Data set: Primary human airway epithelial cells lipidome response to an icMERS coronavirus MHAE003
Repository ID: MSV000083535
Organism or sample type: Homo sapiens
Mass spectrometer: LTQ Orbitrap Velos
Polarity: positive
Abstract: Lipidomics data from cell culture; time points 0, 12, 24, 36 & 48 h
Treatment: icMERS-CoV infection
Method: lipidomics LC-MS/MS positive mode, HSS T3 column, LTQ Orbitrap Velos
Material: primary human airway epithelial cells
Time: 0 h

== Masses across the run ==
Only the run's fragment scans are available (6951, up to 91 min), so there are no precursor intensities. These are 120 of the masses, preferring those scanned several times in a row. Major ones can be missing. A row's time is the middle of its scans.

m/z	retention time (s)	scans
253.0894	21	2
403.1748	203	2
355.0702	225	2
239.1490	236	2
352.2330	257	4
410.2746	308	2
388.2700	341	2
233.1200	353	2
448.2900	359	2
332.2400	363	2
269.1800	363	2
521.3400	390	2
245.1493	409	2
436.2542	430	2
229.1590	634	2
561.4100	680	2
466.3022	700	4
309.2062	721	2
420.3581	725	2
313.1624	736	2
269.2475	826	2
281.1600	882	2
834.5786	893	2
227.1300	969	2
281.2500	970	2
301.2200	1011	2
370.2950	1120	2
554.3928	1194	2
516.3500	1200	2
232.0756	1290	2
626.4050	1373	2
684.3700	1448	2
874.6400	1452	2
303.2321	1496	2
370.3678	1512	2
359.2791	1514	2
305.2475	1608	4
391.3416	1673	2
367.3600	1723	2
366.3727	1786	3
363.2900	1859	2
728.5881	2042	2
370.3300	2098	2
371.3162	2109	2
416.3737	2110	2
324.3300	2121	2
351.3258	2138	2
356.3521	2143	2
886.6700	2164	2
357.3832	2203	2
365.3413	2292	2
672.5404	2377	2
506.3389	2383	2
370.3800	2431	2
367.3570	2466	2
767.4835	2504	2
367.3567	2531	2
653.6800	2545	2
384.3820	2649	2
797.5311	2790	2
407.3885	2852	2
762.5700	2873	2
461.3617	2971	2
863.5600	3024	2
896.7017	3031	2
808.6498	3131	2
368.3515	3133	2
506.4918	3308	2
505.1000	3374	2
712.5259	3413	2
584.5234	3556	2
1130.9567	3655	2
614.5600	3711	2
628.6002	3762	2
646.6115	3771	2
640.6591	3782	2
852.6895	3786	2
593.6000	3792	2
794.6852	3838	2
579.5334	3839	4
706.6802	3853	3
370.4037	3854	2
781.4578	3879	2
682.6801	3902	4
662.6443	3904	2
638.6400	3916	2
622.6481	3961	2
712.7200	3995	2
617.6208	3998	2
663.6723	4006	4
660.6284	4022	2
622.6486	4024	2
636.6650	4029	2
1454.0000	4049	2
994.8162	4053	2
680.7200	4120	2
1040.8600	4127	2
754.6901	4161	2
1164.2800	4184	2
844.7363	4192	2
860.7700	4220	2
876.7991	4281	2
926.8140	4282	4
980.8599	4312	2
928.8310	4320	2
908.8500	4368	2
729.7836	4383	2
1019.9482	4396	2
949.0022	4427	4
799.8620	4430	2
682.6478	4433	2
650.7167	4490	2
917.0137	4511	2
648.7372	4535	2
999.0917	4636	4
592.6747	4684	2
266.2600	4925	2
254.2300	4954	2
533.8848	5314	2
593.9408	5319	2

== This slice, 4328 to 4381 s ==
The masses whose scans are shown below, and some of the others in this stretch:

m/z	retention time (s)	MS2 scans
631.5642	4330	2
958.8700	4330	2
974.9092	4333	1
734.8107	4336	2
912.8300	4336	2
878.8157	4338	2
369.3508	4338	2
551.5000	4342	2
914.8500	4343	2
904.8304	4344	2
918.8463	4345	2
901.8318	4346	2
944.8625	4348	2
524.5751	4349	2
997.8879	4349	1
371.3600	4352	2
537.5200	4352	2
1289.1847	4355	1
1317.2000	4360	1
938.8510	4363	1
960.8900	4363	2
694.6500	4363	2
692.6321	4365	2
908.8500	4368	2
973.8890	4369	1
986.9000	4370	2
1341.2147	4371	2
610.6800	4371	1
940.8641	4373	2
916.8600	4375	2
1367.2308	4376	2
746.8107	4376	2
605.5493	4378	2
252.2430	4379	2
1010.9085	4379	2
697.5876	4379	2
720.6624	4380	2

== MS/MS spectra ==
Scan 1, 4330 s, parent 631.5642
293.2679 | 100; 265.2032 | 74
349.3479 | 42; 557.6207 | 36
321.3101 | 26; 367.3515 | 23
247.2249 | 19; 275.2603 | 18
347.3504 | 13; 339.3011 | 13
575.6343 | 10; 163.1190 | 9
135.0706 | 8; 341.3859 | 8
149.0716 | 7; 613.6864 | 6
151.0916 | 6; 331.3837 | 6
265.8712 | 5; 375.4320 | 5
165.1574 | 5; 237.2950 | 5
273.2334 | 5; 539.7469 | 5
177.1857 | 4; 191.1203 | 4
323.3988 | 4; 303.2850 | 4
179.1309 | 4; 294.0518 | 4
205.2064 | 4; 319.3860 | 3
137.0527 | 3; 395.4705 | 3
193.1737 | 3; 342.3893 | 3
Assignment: Tentative composition C41H75O4+.

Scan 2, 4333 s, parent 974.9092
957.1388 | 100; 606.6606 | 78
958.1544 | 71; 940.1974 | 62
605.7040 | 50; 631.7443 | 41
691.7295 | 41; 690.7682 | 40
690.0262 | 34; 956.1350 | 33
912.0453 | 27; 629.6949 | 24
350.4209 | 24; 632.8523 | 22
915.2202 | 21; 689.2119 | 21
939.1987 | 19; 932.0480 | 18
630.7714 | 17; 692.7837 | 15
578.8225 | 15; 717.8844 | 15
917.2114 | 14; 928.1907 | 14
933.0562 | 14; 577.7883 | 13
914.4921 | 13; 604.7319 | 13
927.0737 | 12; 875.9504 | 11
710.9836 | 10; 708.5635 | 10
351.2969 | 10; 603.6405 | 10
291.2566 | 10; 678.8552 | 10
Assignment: Tentative composition C62H120NO6+.

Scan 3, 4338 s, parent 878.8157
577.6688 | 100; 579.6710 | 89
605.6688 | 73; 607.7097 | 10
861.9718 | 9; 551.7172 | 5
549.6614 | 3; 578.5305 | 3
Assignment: Composition C55H108NO6+; not identified further. This scan alone may not settle the call.

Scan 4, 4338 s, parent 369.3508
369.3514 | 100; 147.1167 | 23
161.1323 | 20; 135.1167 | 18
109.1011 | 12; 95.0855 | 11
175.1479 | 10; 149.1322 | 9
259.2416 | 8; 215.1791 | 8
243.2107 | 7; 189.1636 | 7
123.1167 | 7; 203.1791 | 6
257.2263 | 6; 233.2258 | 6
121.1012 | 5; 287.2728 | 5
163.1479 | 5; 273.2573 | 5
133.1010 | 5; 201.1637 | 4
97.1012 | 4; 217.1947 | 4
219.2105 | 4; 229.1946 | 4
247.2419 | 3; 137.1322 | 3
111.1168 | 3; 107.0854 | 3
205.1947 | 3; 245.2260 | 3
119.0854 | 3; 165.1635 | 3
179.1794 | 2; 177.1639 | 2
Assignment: Composition C27H45+; not identified further. Confidence 1.00. Likely class: Steroids and steroid derivatives.
Peak assignments:
- 95.0855 = C7H11+
- 97.1012 = C7H13+
- 107.0854 = C8H11+
- 109.1011 = C8H13+
- 111.1168 = C8H15+
- 119.0854 = C9H11+
- 121.1012 = C9H13+
- 123.1167 = C9H15+
- 133.1010 = C10H13+
- 135.1167 = C10H15+
- 137.1322 = C10H17+
- 147.1167 = C11H15+
- 149.1322 = C11H17+
- 161.1323 = C12H17+
- 163.1479 = C12H19+
- 165.1635 = C12H21+
- 175.1479 = C13H19+
- 177.1639 = C13H21+
- 179.1794 = C13H23+
- 189.1636 = C14H21+
- 201.1637 = C15H21+
- 203.1791 = C15H23+
- 205.1947 = C15H25+
- 215.1791 = C16H23+
- 217.1947 = C16H25+
- 219.2105 = C16H27+
- 229.1946 = C17H25+
- 233.2258 = C17H29+
- 243.2107 = C18H27+
- 245.2260 = C18H29+
- 247.2419 = C18H31+
- 257.2263 = C19H29+
- 259.2416 = C19H31+
- 273.2573 = C20H33+
- 287.2728 = C21H35+
- 369.3514 = precursor

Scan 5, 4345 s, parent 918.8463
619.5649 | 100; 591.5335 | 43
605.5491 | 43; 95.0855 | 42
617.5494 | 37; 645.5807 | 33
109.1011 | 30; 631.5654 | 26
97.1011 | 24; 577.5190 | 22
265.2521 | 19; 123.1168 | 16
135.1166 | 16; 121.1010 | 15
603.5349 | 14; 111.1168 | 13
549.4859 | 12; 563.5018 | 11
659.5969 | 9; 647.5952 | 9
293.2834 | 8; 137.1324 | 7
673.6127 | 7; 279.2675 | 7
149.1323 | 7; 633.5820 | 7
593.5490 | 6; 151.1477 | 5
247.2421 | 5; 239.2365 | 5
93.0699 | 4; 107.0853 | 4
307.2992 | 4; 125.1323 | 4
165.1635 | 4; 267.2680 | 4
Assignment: Level 3: TG 55:2 | C58H108O6 | [M+NH4]+.
Peak assignments:
- 93.0699 = C7H9+
- 95.0855 = C7H11+
- 97.1011 = C7H13+
- 107.0853 = C8H11+
- 109.1011 = C8H13+
- 111.1168 = C8H15+
- 121.1010 = C9H13+
- 123.1168 = C9H15+
- 135.1166 = C10H15+
- 137.1324 = C10H17+
- 149.1323 = C11H17+
- 151.1477 = C11H19+
- 239.2365 = C16H31O+
- 247.2421 = C18H31+
- 265.2521 = C18H33O+
- 279.2675 = C19H35O+
- 293.2834 = C20H37O+
- 307.2992 = C21H39O+
- 549.4859 = C35H65O4+
- 563.5018 = C36H67O4+
- 577.5190 = C37H69O4+
- 591.5335 = C38H71O4+
- 593.5490 = C38H73O4+
- 603.5349 = C39H71O4+
- 605.5491 = C39H73O4+
- 617.5494 = C40H73O4+
- 619.5649 = C40H75O4+
- 631.5654 = C41H75O4+
- 633.5820 = C41H77O4+
- 645.5807 = C42H77O4+
- 647.5952 = C42H79O4+
- 659.5969 = C43H79O4+
- 673.6127 = C44H81O4+

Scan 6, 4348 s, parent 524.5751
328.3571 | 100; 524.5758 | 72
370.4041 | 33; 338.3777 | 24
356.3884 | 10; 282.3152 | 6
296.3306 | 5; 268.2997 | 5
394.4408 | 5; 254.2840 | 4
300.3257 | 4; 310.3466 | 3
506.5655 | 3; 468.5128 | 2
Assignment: Composition C35H74NO+; not identified further. Confidence 0.98. Likely class: Organonitrogen compounds.
Peak assignments:
- 268.2997 = C18H38N+
- 282.3152 = C19H40N+
- 296.3306 = C20H42N+
- 328.3571 = C21H46NO+
- 338.3777 = C23H48N+
- 356.3884 = C23H50NO+
- 370.4041 = C24H52NO+
- 394.4408 = C27H56N+
- 524.5758 = precursor

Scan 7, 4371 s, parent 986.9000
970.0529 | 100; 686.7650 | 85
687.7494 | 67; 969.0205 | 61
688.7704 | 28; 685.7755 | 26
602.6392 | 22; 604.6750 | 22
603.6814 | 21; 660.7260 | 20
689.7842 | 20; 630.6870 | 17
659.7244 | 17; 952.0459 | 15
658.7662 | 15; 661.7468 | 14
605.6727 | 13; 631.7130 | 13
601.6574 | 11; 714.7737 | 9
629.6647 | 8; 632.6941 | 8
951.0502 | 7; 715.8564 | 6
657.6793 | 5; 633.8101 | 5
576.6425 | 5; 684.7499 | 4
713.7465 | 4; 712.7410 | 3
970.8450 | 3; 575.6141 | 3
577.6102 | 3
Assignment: Tentative composition C63H118NO6+. What was isolated is the M+2 isotope of that ion.

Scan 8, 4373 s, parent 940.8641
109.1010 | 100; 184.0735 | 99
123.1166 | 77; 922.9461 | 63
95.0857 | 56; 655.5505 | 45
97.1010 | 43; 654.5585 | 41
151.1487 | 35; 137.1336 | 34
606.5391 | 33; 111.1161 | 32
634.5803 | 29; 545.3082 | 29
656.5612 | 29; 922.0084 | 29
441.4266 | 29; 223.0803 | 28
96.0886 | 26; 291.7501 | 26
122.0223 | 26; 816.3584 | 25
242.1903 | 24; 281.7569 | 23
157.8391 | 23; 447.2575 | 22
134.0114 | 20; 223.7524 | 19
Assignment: Small ions: 151.1487 C11H19+, 123.1166 C9H15+, 111.1161 C8H15+, 109.1010 C8H13+, 97.1010 C7H13+, 95.0857 C7H11+. No confident formula. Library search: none.

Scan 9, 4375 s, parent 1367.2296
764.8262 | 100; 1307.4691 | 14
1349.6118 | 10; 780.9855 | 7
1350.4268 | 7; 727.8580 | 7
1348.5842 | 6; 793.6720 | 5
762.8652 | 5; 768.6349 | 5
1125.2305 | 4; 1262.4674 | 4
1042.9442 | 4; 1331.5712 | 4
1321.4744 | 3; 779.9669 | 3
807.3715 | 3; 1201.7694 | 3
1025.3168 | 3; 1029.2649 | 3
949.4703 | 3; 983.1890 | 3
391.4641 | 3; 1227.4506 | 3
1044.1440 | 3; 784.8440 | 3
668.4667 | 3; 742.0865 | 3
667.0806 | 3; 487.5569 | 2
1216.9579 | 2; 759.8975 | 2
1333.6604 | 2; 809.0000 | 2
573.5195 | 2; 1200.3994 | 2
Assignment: Tentative composition C94H160NO4+. This ion alone may not settle the call. Some main peaks are unassigned, so the spectrum may be mixed.

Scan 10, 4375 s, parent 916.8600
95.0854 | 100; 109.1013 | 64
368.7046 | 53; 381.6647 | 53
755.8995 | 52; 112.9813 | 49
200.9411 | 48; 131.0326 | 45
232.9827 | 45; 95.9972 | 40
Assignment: Tentative composition C59H112NO5+. What was isolated is the M+2 isotope of that ion.

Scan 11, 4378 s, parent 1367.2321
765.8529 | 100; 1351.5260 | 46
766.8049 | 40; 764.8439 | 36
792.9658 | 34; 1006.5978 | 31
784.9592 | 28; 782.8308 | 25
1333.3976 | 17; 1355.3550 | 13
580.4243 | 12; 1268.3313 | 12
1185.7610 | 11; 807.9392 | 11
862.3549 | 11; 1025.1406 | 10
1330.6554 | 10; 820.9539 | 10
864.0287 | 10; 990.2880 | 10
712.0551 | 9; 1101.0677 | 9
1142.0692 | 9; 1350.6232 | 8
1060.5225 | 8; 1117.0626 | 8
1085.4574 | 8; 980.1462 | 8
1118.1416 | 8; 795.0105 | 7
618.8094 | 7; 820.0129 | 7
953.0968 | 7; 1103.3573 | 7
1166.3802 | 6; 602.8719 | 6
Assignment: Tentative composition C94H160NO4+. This ion alone may not settle the call. Some main peaks are unassigned, so the spectrum may be mixed.

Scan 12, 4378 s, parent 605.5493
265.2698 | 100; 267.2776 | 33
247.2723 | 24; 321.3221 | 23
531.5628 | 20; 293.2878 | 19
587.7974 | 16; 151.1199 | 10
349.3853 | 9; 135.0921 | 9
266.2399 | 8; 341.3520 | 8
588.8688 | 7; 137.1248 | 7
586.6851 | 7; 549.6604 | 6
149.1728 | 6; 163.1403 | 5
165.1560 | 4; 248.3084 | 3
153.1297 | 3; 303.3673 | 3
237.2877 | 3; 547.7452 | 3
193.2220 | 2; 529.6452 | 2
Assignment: Tentative composition C39H73O4+.

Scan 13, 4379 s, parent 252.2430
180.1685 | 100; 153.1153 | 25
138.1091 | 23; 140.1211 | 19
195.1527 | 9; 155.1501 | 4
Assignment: Composition C15H30N3+; not identified further. This scan alone may not settle the call. Some main peaks are unassigned, so the spectrum may be mixed.

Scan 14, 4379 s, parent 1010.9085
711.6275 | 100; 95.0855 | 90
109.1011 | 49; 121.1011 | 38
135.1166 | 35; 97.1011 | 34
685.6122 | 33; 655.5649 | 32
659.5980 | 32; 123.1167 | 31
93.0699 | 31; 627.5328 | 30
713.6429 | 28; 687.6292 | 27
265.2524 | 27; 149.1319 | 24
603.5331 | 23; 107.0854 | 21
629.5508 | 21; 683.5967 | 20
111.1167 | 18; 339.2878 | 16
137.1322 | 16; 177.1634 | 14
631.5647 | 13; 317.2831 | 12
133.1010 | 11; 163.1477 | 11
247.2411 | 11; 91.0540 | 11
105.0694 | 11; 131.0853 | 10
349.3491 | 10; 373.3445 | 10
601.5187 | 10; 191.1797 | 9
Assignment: [M+NH4]+ of TG 62:5, C65H116O6 (rule-based lipid annotation).
Peak assignments:
- 91.0540 = C7H7+
- 93.0699 = C7H9+
- 95.0855 = C7H11+
- 97.1011 = C7H13+
- 105.0694 = C8H9+
- 107.0854 = C8H11+
- 109.1011 = C8H13+
- 111.1167 = C8H15+
- 121.1011 = C9H13+
- 123.1167 = C9H15+
- 131.0853 = C10H11+
- 133.1010 = C10H13+
- 135.1166 = C10H15+
- 137.1322 = C10H17+
- 149.1319 = C11H17+
- 163.1477 = C12H19+
- 177.1634 = C13H21+
- 191.1797 = C14H23+
- 247.2411 = C18H31+
- 265.2524 = C18H33O+
- 317.2831 = C22H37O+
- 339.2878 = C21H39O3+
- 373.3445 = C26H45O+
- 601.5187 = C39H69O4+
- 603.5331 = C39H71O4+
- 627.5328 = C41H71O4+
- 629.5508 = C41H73O4+
- 631.5647 = C41H75O4+
- 655.5649 = C43H75O4+
- 659.5980 = C43H79O4+
- 683.5967 = C45H79O4+
- 685.6122 = C45H81O4+
- 687.6292 = C45H83O4+
- 711.6275 = C47H83O4+
- 713.6429 = C47H85O4+

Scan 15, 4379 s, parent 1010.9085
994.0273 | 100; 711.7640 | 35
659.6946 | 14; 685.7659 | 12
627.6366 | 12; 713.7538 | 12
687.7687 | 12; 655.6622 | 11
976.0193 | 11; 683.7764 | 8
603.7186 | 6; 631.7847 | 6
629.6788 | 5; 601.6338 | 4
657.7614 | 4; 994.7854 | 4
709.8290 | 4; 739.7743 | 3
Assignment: Tentative composition C65H120NO6+. Some main peaks are unassigned, so the spectrum may be mixed.

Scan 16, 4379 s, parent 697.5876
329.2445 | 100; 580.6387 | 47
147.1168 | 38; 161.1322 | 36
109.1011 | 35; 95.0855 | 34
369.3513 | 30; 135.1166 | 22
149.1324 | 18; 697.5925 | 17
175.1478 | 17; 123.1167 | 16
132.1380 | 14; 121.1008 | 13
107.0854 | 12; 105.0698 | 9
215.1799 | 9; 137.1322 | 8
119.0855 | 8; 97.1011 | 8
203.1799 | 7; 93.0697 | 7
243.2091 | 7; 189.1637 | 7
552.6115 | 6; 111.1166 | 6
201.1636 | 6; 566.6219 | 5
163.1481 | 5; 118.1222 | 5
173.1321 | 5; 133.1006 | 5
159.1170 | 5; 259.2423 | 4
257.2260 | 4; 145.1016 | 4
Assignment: Likely formula C47H78O2 ([M+Na]+, ion C47H78NaO2+). Confidence 0.88. Likely class: Steroids and steroid derivatives. This scan alone may not settle the call.
Peak assignments:
- 93.0697 = C7H9+
- 95.0855 = C7H11+
- 97.1011 = C7H13+
- 105.0698 = C8H9+
- 107.0854 = C8H11+
- 109.1011 = C8H13+
- 111.1166 = C8H15+
- 119.0855 = C9H11+
- 121.1008 = C9H13+
- 123.1167 = C9H15+
- 133.1006 = C10H13+
- 135.1166 = C10H15+
- 137.1322 = C10H17+
- 145.1016 = C11H13+
- 147.1168 = C11H15+
- 149.1324 = C11H17+
- 159.1170 = C12H15+
- 161.1322 = C12H17+
- 163.1481 = C12H19+
- 173.1321 = C13H17+
- 175.1478 = C13H19+
- 189.1637 = C14H21+
- 201.1636 = C15H21+
- 203.1799 = C15H23+
- 215.1799 = C16H23+
- 257.2260 = C19H29+
- 259.2423 = C19H31+
- 329.2445 = C20H34NaO2+
- 697.5925 = precursor

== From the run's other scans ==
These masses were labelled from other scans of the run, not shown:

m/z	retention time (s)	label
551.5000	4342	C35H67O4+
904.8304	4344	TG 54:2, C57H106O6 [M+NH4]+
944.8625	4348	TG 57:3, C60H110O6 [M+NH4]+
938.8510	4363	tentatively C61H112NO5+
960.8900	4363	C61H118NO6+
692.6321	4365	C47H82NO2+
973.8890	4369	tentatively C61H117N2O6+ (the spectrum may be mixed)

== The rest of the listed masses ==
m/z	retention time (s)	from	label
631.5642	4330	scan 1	tentatively C41H75O4+
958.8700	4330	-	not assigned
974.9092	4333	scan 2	tentatively C62H120NO6+
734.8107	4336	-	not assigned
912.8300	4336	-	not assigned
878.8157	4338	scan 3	probably C55H108NO6+
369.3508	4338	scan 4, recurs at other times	C27H45+ (perhaps background, or a peak's tail)
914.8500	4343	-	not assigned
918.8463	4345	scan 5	TG 55:2, C58H108O6 [M+NH4]+
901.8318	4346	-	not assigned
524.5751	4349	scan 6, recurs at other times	C35H74NO+ (perhaps background, or a peak's tail)
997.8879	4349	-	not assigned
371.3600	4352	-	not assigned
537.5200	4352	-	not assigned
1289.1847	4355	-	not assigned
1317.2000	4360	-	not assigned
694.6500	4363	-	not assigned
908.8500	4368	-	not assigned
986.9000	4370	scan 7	perhaps an isotope peak of C63H118NO6+
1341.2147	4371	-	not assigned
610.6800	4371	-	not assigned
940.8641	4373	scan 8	not assigned
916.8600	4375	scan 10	perhaps an isotope peak of C59H112NO5+
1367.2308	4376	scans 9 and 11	tentatively C94H160NO4+ (the spectrum may be mixed)
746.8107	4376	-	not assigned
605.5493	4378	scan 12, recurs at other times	tentatively C39H73O4+ (perhaps background, or a peak's tail)
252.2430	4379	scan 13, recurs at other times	probably C15H30N3+ (the spectrum may be mixed) (perhaps background, or a peak's tail)
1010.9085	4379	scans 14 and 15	TG 62:5, C65H116O6 [M+NH4]+
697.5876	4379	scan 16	probably C47H78O2 [M+Na]+
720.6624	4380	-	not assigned